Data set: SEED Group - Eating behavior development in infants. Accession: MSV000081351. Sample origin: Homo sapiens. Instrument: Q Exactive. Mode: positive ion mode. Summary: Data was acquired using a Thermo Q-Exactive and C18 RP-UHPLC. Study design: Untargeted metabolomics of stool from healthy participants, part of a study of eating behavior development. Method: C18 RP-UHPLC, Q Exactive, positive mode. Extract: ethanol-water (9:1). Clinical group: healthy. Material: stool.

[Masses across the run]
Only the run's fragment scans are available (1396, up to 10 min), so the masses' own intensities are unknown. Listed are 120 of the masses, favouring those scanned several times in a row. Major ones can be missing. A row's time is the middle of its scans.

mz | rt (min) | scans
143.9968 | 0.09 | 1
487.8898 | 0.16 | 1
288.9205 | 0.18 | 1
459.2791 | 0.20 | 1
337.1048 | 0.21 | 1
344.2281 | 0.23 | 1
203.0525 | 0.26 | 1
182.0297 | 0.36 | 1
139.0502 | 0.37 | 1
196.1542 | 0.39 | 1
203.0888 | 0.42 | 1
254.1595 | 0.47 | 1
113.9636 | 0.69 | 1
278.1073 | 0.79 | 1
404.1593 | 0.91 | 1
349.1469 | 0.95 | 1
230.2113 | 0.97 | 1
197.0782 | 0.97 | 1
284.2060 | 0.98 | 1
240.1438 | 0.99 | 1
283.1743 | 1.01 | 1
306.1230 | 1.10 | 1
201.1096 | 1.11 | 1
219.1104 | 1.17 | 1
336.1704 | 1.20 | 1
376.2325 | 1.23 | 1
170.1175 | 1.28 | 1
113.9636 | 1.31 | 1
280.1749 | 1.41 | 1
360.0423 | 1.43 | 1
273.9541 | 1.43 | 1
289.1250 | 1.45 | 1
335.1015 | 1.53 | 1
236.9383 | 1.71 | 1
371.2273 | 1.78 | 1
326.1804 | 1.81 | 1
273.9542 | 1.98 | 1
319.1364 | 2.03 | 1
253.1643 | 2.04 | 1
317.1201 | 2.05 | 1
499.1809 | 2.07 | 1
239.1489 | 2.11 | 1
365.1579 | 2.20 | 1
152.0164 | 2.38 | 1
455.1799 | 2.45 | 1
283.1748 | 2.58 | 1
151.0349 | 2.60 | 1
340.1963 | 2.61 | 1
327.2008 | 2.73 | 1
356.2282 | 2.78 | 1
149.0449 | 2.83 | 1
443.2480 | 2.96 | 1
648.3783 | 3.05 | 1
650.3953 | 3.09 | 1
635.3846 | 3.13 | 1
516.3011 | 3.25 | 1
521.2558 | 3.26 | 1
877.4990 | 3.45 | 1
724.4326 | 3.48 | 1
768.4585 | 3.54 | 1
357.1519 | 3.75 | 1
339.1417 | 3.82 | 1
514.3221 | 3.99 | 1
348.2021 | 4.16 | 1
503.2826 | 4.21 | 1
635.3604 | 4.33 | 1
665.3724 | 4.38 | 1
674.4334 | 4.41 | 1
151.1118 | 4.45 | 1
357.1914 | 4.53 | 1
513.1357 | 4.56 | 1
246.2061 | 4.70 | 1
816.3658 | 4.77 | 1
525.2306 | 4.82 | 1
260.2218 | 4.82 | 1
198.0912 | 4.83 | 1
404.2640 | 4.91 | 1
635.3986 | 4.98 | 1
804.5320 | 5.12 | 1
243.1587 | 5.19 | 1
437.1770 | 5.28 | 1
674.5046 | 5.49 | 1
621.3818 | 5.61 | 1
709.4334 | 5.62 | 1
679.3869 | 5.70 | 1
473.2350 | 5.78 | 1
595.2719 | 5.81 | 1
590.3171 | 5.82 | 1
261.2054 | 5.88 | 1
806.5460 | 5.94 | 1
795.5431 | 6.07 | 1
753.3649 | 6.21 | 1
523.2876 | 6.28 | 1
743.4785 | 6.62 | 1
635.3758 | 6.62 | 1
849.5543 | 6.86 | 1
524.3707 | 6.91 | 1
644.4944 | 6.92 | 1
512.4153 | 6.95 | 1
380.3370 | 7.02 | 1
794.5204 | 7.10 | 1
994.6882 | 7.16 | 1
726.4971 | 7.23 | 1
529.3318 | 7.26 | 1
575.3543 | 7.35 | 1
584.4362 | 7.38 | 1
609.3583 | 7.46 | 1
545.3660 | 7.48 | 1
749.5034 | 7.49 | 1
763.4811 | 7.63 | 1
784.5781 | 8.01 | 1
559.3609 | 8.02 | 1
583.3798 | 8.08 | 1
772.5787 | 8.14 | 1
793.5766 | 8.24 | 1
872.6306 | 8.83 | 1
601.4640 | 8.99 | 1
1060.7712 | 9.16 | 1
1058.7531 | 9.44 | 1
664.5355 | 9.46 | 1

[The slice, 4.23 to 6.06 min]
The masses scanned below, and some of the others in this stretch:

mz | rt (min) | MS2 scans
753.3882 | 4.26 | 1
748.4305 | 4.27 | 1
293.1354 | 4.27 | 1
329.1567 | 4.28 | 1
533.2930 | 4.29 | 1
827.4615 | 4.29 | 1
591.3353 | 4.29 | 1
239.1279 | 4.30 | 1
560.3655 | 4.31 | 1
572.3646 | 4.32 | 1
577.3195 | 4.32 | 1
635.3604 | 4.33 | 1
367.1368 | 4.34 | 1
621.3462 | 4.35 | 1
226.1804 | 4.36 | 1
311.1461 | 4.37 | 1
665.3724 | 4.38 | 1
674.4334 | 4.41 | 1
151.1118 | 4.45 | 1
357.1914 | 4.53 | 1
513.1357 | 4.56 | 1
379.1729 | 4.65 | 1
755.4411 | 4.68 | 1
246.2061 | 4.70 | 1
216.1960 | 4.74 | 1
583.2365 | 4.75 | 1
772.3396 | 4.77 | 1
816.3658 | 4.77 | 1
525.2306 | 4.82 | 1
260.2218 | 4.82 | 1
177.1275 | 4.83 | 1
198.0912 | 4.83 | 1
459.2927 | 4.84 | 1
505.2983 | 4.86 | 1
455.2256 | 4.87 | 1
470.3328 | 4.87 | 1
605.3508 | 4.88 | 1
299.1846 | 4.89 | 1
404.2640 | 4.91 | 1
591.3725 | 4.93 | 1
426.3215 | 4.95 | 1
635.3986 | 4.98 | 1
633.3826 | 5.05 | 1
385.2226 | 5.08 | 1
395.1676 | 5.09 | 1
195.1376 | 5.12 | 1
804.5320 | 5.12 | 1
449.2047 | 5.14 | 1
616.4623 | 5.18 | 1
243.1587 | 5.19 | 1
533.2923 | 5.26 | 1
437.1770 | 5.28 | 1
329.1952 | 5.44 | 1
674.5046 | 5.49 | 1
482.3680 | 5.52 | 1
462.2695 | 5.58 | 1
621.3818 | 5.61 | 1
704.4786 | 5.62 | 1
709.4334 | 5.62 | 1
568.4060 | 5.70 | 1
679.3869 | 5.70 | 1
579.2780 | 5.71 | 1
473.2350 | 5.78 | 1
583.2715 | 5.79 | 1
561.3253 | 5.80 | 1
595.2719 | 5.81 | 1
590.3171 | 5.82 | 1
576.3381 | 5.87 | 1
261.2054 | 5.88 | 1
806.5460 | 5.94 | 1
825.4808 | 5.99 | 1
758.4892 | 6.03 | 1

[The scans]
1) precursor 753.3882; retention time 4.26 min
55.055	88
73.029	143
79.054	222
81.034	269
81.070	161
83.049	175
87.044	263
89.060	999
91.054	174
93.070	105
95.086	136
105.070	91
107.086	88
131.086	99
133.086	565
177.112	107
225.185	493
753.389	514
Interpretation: Low-mass fragments fit 131.086 C10H11+, 107.086 C8H11+, 105.070 C8H9+, 95.086 C7H11+, 93.070 C7H9+, 91.054 C7H7+, 89.060 C4H9O2+, 87.044 C4H7O2+, 83.049 C5H7O+, 81.070 C6H9+, 81.034 C5H5O+, 79.054 C6H7+, 73.029 C3H5O2+, 55.055 C4H7+. Formula candidates: C35H61O17+ 0.48. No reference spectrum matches.

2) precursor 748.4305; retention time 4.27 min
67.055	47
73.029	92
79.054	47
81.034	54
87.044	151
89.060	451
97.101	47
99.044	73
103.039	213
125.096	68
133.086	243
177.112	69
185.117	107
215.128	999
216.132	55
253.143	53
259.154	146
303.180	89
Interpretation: Low-mass fragments fit 125.096 C8H13O+, 103.039 C4H7O3+, 99.044 C5H7O2+, 89.060 C4H9O2+, 87.044 C4H7O2+, 81.034 C5H5O+, 73.029 C3H5O2+. No confident formula. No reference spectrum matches.

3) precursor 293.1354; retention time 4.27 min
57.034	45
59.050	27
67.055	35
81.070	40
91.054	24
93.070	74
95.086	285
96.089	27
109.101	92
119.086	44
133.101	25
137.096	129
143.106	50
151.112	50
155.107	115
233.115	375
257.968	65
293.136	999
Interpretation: Ion formula probably C14H22NaO5+.
Peaks: 57.034 C3H5O+; 59.050 C3H7O+; 67.055 C5H7+; 81.070 C6H9+; 91.054 C7H7+; 93.070 C7H9+; 95.086 C7H11+ (loss of C7H11NaO5); 109.101 C8H13+ (loss of C6H9NaO5); 119.086 C9H11+ (loss of C5H11NaO5); 137.096 C9H13O+ (loss of C5H9NaO4); 143.106 C8H15O2+ (loss of C6H7NaO3); 151.112 C10H15O+ (loss of C4H7NaO4); 155.107 C9H15O2+ (loss of C5H7NaO3); 233.115 C12H18NaO3+ (loss of C2H4O2); 293.136 C14H22NaO5+ precursor

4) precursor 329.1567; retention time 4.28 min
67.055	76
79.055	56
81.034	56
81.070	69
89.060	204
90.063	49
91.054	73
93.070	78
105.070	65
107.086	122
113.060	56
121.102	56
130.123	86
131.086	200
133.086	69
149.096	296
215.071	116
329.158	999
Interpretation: Low-mass fragments fit 149.096 C10H13O+, 131.086 C10H11+, 130.123 C7H16NO+, 121.102 C9H13+, 113.060 C6H9O2+, 107.086 C8H11+, 105.070 C8H9+, 93.070 C7H9+, 91.054 C7H7+, 89.060 C4H9O2+, 81.070 C6H9+, 81.034 C5H5O+, 79.055 C6H7+, 67.055 C5H7+. No confident formula. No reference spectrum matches.

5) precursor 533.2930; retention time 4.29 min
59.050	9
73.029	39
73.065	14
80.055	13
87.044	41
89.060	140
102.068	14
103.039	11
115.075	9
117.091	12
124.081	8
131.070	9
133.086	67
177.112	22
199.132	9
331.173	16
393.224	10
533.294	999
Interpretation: C24H46NaO11+; most likely C24H46O11 as [M+Na]+. No structure assigned. This ion alone may not settle the call.
Peaks: 59.050 C3H7O+; 73.029 C3H5O2+; 73.065 C4H9O+; 87.044 C4H7O2+; 89.060 C4H9O2+; 103.039 C4H7O3+; 115.075 C6H11O2+; 117.091 C6H13O2+; 131.070 C6H11O3+; 177.112 C8H17O4+; 199.132 C11H19O3+; 331.173 C14H28NaO7+; 533.294 C24H46NaO11+ precursor

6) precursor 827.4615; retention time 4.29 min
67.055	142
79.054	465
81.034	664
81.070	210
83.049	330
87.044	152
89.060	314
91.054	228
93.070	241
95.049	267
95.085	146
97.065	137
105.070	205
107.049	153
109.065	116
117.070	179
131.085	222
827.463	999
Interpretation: C37H72NaO18+; most likely C37H72O18 as [M+Na]+. No structure assigned. This ion alone may not settle the call.
Peaks: 67.055 C5H7+; 79.054 C6H7+; 81.034 C5H5O+; 81.070 C6H9+; 83.049 C5H7O+; 87.044 C4H7O2+; 89.060 C4H9O2+; 91.054 C7H7+; 93.070 C7H9+; 95.049 C6H7O+; 95.085 C7H11+; 97.065 C6H9O+; 105.070 C8H9+; 107.049 C7H7O+; 109.065 C7H9O+; 117.070 C9H9+; 131.085 C10H11+; 827.463 C37H72NaO18+ precursor

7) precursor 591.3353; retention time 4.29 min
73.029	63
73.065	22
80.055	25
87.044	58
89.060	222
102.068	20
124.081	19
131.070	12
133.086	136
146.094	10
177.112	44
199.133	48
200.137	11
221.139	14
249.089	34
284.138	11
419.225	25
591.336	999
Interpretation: Ion formula probably C27H52NaO12+. This ion alone may not settle the call.
Peaks: 73.029 C3H5O2+; 73.065 C4H9O+; 87.044 C4H7O2+; 89.060 C4H9O2+; 131.070 C6H11O3+; 177.112 C8H17O4+; 199.133 C11H19O3+; 221.139 C10H21O5+; 419.225 C18H36NaO9+ (loss of C9H16O3); 591.336 C27H52NaO12+ precursor

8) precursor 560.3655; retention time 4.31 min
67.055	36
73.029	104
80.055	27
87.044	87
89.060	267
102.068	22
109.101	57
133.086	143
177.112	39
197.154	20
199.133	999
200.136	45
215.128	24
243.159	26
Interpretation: Ion formula probably C25H54NO12+. This scan alone may not settle the call.
Peaks: 73.029 C3H5O2+; 87.044 C4H7O2+; 89.060 C4H9O2+; 109.101 C8H13+; 199.133 C11H19O3+
Ranked candidates for C25H50O12 [M+NH4]+: CCC(C)C(=O)OCCOCCOCCOCCOCCOCCOCCOCCOCCOCCO, p=0.09; CCCCC(=O)OCCOCCOCCOCCOCCOCCOCCOCCOCCOCCO (in silico), p=0.03; not listed, p=0.88

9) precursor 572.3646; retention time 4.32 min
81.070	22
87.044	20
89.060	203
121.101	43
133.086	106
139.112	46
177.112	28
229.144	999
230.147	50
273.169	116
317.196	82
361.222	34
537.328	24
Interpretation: Tentatively O=C(CCCCCCCCC(=O)OCCOCCOCCOCCO)OCCOCCOCCOCCO (C26H50O12, [M+NH4]+).
Peaks: 89.060 C4H9O2+; 121.101 C9H13+; 139.112 C9H15O+; 229.144 C12H21O4+; 273.169 C14H25O5+
Ranked candidates for C26H50O12 [M+NH4]+: O=C(CCCCCCCCC(=O)OCCOCCOCCOCCO)OCCOCCOCCOCCO, p=0.67; not listed, p=0.33

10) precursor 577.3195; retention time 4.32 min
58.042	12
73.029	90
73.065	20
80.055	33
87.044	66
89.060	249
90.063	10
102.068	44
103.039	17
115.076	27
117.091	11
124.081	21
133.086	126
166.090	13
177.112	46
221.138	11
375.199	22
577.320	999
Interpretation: Appears at about the same time as scan 9, and the two masses fit one molecule, C26H50O12, as [M+NH4]+ there and [M+Na]+ here. Tentatively O=C(CCCCCCCCC(=O)OCCOCCOCCOCCO)OCCOCCOCCOCCO (C26H50O12, [M+Na]+). This ion alone may not settle the call.
Peaks: 73.029 C3H5O2+; 73.065 C4H9O+; 87.044 C4H7O2+; 89.060 C4H9O2+; 103.039 C4H7O3+; 115.076 C6H11O2+; 117.091 C6H13O2+; 177.112 C8H17O4+; 221.138 C10H21O5+; 375.199 C16H32NaO8+; 577.320 C26H50NaO12+ precursor

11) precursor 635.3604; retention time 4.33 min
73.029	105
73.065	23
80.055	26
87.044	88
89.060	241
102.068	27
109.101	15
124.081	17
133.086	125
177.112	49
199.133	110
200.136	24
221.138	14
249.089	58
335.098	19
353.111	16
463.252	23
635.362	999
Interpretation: Low-mass fragments fit 109.101 C8H13+, 89.060 C4H9O2+, 87.044 C4H7O2+, 73.065 C4H9O+, 73.029 C3H5O2+. No confident formula. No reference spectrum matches.

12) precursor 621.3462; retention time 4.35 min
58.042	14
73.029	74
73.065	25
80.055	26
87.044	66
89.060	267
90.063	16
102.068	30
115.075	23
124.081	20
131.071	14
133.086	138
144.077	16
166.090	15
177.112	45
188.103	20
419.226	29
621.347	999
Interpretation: Ion formula probably C28H54NaO13+. This ion alone may not settle the call.
Peaks: 73.029 C3H5O2+; 73.065 C4H9O+; 87.044 C4H7O2+; 89.060 C4H9O2+; 115.075 C6H11O2+; 131.071 C6H11O3+; 177.112 C8H17O4+; 621.347 C28H54NaO13+ precursor

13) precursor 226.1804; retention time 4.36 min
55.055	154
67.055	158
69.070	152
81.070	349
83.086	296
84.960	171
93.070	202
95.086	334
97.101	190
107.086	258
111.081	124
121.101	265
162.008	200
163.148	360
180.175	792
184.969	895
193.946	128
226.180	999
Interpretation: Ion formula C13H24NO2+; adduct and structure open.
Peaks: 55.055 C4H7+ (loss of C9H17NO2); 67.055 C5H7+ (loss of C8H17NO2); 69.070 C5H9+ (loss of C8H15NO2); 81.070 C6H9+ (loss of C7H15NO2); 83.086 C6H11+ (loss of C7H13NO2); 93.070 C7H9+ (loss of C6H15NO2); 95.086 C7H11+ (loss of C6H13NO2); 97.101 C7H13+ (loss of C6H11NO2); 107.086 C8H11+ (loss of C5H13NO2); 111.081 C7H11O+ (loss of C6H13NO); 121.101 C9H13+ (loss of C4H11NO2); 163.148 C12H19+ (loss of CH5NO2); 180.175 C12H22N+ (loss of CH2O2); 226.180 C13H24NO2+ precursor

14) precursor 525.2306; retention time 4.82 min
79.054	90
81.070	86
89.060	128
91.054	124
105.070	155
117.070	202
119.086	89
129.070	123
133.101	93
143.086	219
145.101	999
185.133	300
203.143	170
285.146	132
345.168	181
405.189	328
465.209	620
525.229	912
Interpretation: C24H38NaO11+; most likely C24H38O11 as [M+Na]+. No structure assigned.
Peaks: 79.054 C6H7+; 81.070 C6H9+; 89.060 C4H9O2+; 91.054 C7H7+; 105.070 C8H9+; 117.070 C9H9+; 119.086 C9H11+; 129.070 C10H9+; 143.086 C11H11+; 145.101 C11H13+; 185.133 C14H17+; 203.143 C14H19O+; 285.146 C16H22NaO3+; 345.168 C18H26NaO5+ (loss of C6H12O6); 405.189 C20H30NaO7+ (loss of C4H8O4); 465.209 C22H34NaO9+ (loss of C2H4O2); 525.229 C24H38NaO11+ precursor

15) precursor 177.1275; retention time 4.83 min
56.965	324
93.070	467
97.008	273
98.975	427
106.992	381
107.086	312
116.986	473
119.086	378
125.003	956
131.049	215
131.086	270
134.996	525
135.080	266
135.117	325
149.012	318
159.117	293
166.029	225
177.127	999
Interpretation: Ion formula C12H17O+; adduct and structure open.

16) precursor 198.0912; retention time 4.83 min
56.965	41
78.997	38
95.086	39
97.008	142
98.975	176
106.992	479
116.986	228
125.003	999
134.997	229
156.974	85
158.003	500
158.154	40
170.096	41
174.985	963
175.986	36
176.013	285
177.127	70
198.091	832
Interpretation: Likely calcium adduct ion: CaC7H16N3O+.

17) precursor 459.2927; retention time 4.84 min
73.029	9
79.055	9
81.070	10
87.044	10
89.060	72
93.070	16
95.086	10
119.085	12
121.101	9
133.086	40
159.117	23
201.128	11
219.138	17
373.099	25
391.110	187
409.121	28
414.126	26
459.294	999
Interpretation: Low-mass fragments fit 159.117 C12H15+, 121.101 C9H13+, 119.085 C9H11+, 95.086 C7H11+, 93.070 C7H9+, 89.060 C4H9O2+, 87.044 C4H7O2+, 81.070 C6H9+. No confident formula. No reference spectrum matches.

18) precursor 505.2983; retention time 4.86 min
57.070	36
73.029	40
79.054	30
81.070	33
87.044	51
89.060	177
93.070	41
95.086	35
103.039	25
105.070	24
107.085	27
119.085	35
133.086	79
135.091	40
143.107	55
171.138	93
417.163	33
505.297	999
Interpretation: C23H46NaO10+; most likely C23H46O10 as [M+Na]+. No structure assigned. This ion alone may not settle the call.
Peaks: 57.070 C4H9+; 73.029 C3H5O2+; 79.054 C6H7+; 81.070 C6H9+; 87.044 C4H7O2+; 89.060 C4H9O2+; 93.070 C7H9+; 95.086 C7H11+; 103.039 C4H7O3+; 105.070 C8H9+; 107.085 C8H11+; 119.085 C9H11+; 143.107 C8H15O2+; 171.138 C10H19O2+; 505.297 C23H46NaO10+ precursor

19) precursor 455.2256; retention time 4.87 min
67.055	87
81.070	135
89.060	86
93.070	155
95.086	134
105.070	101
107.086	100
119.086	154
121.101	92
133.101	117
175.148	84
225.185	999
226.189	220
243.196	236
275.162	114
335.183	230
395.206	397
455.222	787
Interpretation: Losses from the precursor: C2H4O2 to 395.206, C6H12O6 to 275.162. Low-mass fragments fit 121.101 C9H13+, 119.086 C9H11+, 107.086 C8H11+, 105.070 C8H9+, 95.086 C7H11+, 93.070 C7H9+, 89.060 C4H9O2+, 81.070 C6H9+, 67.055 C5H7+. Formula candidates: C21H36NaO9+ 0.16. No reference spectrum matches.

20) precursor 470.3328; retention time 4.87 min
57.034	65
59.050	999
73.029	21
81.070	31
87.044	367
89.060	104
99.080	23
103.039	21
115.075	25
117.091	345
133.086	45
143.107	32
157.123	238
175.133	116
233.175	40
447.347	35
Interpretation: Ion formula probably C22H48NO9+.
Peaks: 57.034 C3H5O+; 59.050 C3H7O+; 87.044 C4H7O2+; 89.060 C4H9O2+; 117.091 C6H13O2+; 157.123 C9H17O2+; 175.133 C9H19O3+; 233.175 C12H25O4+

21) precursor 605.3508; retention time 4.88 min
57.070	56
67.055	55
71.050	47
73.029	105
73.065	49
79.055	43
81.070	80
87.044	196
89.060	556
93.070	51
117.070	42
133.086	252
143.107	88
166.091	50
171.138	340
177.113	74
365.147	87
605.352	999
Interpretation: Low-mass fragments fit 171.138 C10H19O2+, 143.107 C8H15O2+, 117.070 C9H9+, 93.070 C7H9+, 89.060 C4H9O2+, 87.044 C4H7O2+, 81.070 C6H9+, 79.055 C6H7+, 73.065 C4H9O+, 73.029 C3H5O2+, 71.050 C4H7O+, 67.055 C5H7+, 57.070 C4H9+. Formula candidates: C30H53O12+ 0.10. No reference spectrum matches.

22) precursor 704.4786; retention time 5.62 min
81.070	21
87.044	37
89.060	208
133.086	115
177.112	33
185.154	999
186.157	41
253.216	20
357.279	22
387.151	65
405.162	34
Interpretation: Tentatively CCCCCCCCC(=O)OCCOCCOCCOCCOCCOCCOCCOCCOCCOCCOCCOCCO (C33H66O14, [M+NH4]+). Class: Fatty Acyls.
Peaks: 89.060 C4H9O2+; 185.154 C11H21O2+; 387.151 C14H27O12+
Ranked candidates for C33H66O14 [M+NH4]+: CCCCCCCCC(=O)OCCOCCOCCOCCOCCOCCOCCOCCOCCOCCOCCOCCO, p=0.68; not listed, p=0.32

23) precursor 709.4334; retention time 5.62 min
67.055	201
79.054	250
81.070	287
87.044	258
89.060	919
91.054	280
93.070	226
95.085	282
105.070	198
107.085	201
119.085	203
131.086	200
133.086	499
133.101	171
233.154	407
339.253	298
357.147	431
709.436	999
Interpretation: Appears at about the same time as scan 22, and together they fit one molecule, C33H66O14, as [M+NH4]+ there and [M+Na]+ here. Tentatively CCCCCCCCC(=O)OCCOCCOCCOCCOCCOCCOCCOCCOCCOCCOCCOCCO (C33H66O14, [M+Na]+). This ion alone may not settle the call.
Peaks: 67.055 C5H7+; 79.054 C6H7+; 81.070 C6H9+; 87.044 C4H7O2+; 89.060 C4H9O2+; 91.054 C7H7+; 93.070 C7H9+; 95.085 C7H11+; 105.070 C8H9+; 107.085 C8H11+; 119.085 C9H11+; 131.086 C10H11+; 233.154 C15H21O2+; 339.253 C20H35O4+; 709.436 C33H66NaO14+ precursor

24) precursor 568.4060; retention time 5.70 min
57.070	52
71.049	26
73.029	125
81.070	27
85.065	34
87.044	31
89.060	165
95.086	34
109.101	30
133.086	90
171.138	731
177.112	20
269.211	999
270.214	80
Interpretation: Ion formula probably C28H58NO10+.
Peaks: 57.070 C4H9+; 73.029 C3H5O2+; 89.060 C4H9O2+; 171.138 C10H19O2+; 269.211 C16H29O3+

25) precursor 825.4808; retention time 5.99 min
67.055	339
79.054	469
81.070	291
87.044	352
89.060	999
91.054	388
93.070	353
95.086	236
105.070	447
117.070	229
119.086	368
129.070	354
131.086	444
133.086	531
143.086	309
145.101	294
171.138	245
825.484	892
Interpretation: Low-mass fragments fit 171.138 C10H19O2+, 145.101 C11H13+, 143.086 C11H11+, 131.086 C10H11+, 129.070 C10H9+, 119.086 C9H11+, 117.070 C9H9+, 105.070 C8H9+, 95.086 C7H11+, 93.070 C7H9+, 91.054 C7H7+, 89.060 C4H9O2+, 87.044 C4H7O2+, 81.070 C6H9+, 79.054 C6H7+, 67.055 C5H7+. No confident formula. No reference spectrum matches.

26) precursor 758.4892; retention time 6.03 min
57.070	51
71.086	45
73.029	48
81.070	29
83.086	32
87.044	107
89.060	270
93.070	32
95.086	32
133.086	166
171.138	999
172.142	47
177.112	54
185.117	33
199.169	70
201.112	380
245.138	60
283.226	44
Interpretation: Ion formula probably C36H72NO15+. This ion alone may not settle the call.
Peaks: 57.070 C4H9+; 71.086 C5H11+; 73.029 C3H5O2+; 87.044 C4H7O2+; 89.060 C4H9O2+; 171.138 C10H19O2+; 177.112 C8H17O4+; 199.169 C12H23O2+; 201.112 C10H17O4+; 245.138 C12H21O5+; 283.226 C17H31O3+

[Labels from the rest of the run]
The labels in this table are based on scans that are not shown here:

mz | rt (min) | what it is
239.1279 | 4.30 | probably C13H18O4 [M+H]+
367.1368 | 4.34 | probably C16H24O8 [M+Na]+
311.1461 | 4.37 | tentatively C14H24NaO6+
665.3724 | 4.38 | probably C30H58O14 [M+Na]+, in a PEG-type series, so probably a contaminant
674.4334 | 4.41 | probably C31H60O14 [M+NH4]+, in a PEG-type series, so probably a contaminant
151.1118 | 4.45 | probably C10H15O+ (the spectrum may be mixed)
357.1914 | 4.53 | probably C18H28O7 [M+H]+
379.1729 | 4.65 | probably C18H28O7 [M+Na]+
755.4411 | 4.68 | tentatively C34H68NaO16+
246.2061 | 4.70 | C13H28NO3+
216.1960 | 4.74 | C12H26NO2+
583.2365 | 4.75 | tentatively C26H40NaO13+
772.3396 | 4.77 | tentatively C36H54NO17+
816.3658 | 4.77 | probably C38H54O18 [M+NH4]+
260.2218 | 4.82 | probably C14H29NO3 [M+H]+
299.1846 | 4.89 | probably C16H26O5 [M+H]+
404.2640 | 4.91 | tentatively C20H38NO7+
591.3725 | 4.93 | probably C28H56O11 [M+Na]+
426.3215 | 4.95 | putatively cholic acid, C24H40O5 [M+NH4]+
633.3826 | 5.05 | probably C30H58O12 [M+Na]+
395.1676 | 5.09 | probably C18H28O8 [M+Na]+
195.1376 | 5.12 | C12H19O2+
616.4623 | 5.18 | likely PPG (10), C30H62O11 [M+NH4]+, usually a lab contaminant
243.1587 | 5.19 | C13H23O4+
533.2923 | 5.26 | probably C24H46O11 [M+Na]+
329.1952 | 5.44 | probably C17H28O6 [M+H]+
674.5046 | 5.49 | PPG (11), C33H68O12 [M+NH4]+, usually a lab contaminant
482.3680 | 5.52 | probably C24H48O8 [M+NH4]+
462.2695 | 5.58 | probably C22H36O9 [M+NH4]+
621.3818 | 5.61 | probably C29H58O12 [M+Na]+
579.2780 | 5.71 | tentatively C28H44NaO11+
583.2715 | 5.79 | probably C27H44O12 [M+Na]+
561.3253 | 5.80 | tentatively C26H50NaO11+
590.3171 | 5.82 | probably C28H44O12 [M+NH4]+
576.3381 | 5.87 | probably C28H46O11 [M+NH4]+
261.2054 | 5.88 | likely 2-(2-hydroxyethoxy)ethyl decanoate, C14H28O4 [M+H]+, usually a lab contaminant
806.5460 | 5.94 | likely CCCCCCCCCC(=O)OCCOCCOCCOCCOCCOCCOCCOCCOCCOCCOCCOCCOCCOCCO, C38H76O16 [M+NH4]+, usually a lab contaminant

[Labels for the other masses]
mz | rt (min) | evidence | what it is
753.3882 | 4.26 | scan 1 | unassigned
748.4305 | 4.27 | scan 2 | unassigned
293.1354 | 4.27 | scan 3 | tentatively C14H22NaO5+
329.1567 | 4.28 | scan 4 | unassigned
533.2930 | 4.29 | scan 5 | probably C24H46O11 [M+Na]+, in a PEG-type series, so probably a contaminant
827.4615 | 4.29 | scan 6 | probably C37H72O18 [M+Na]+
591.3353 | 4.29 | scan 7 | tentatively C27H52NaO12+
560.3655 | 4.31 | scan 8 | tentatively C25H54NO12+
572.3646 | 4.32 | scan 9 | tentatively O=C(CCCCCCCCC(=O)OCCOCCOCCOCCO)OCCOCCOCCOCCO, C26H50O12 [M+NH4]+, usually a lab contaminant
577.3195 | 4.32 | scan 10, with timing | probably [M+Na]+ of the molecule that gives 572.3646 (tentatively O=C(CCCCCCCCC(=O)OCCOCCOCCOCCO)OCCOCCOCCOCCO), usually a lab contaminant
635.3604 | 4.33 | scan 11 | unassigned
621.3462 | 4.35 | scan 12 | tentatively C28H54NaO13+, in a PEG-type series, so probably a contaminant
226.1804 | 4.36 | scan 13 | C13H24NO2+
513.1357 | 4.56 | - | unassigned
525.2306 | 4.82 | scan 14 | probably C24H38O11 [M+Na]+
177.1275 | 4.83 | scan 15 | probably C12H17O+
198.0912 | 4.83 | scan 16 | probably a calcium adduct ion
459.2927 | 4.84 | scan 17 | unassigned
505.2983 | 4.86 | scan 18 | probably C23H46O10 [M+Na]+
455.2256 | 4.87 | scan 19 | unassigned
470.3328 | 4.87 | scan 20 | tentatively C22H48NO9+
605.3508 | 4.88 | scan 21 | unassigned
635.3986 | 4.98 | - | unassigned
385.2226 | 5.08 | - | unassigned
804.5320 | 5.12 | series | probably an ethoxylated polymer, in a series 44.026 Da apart in neutral mass
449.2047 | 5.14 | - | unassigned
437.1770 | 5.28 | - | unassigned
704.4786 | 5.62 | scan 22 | tentatively CCCCCCCCC(=O)OCCOCCOCCOCCOCCOCCOCCOCCOCCOCCOCCOCCO, C33H66O14 [M+NH4]+, usually a lab contaminant
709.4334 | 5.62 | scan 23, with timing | probably [M+Na]+ of the molecule that gives 704.4786 (C33H66O14), usually a lab contaminant
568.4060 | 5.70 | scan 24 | tentatively C28H58NO10+
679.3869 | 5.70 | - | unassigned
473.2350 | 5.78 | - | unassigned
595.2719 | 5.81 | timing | probably [M+Na]+ of the molecule that gives 590.3171 (C28H44O12)
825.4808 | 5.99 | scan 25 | unassigned
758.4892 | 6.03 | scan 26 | tentatively C36H72NO15+

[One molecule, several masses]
- At 4.32 min, 2 masses probably come from one molecule, tentatively O=C(CCCCCCCCC(=O)OCCOCCOCCOCCO)OCCOCCOCCOCCO (C26H50O12), usually a lab contaminant: 572.3646 [M+NH4]+ and 577.3195 [M+Na]+.
- At 5.62 min, 2 masses probably come from one molecule, tentatively CCCCCCCCC(=O)OCCOCCOCCOCCOCCOCCOCCOCCOCCOCCOCCOCCO (C33H66O14), usually a lab contaminant: 704.4786 [M+NH4]+ and 709.4334 [M+Na]+.
- At 5.82 min, 2 masses probably come from one molecule, C28H44O12: 590.3171 [M+NH4]+ and 595.2719 [M+Na]+.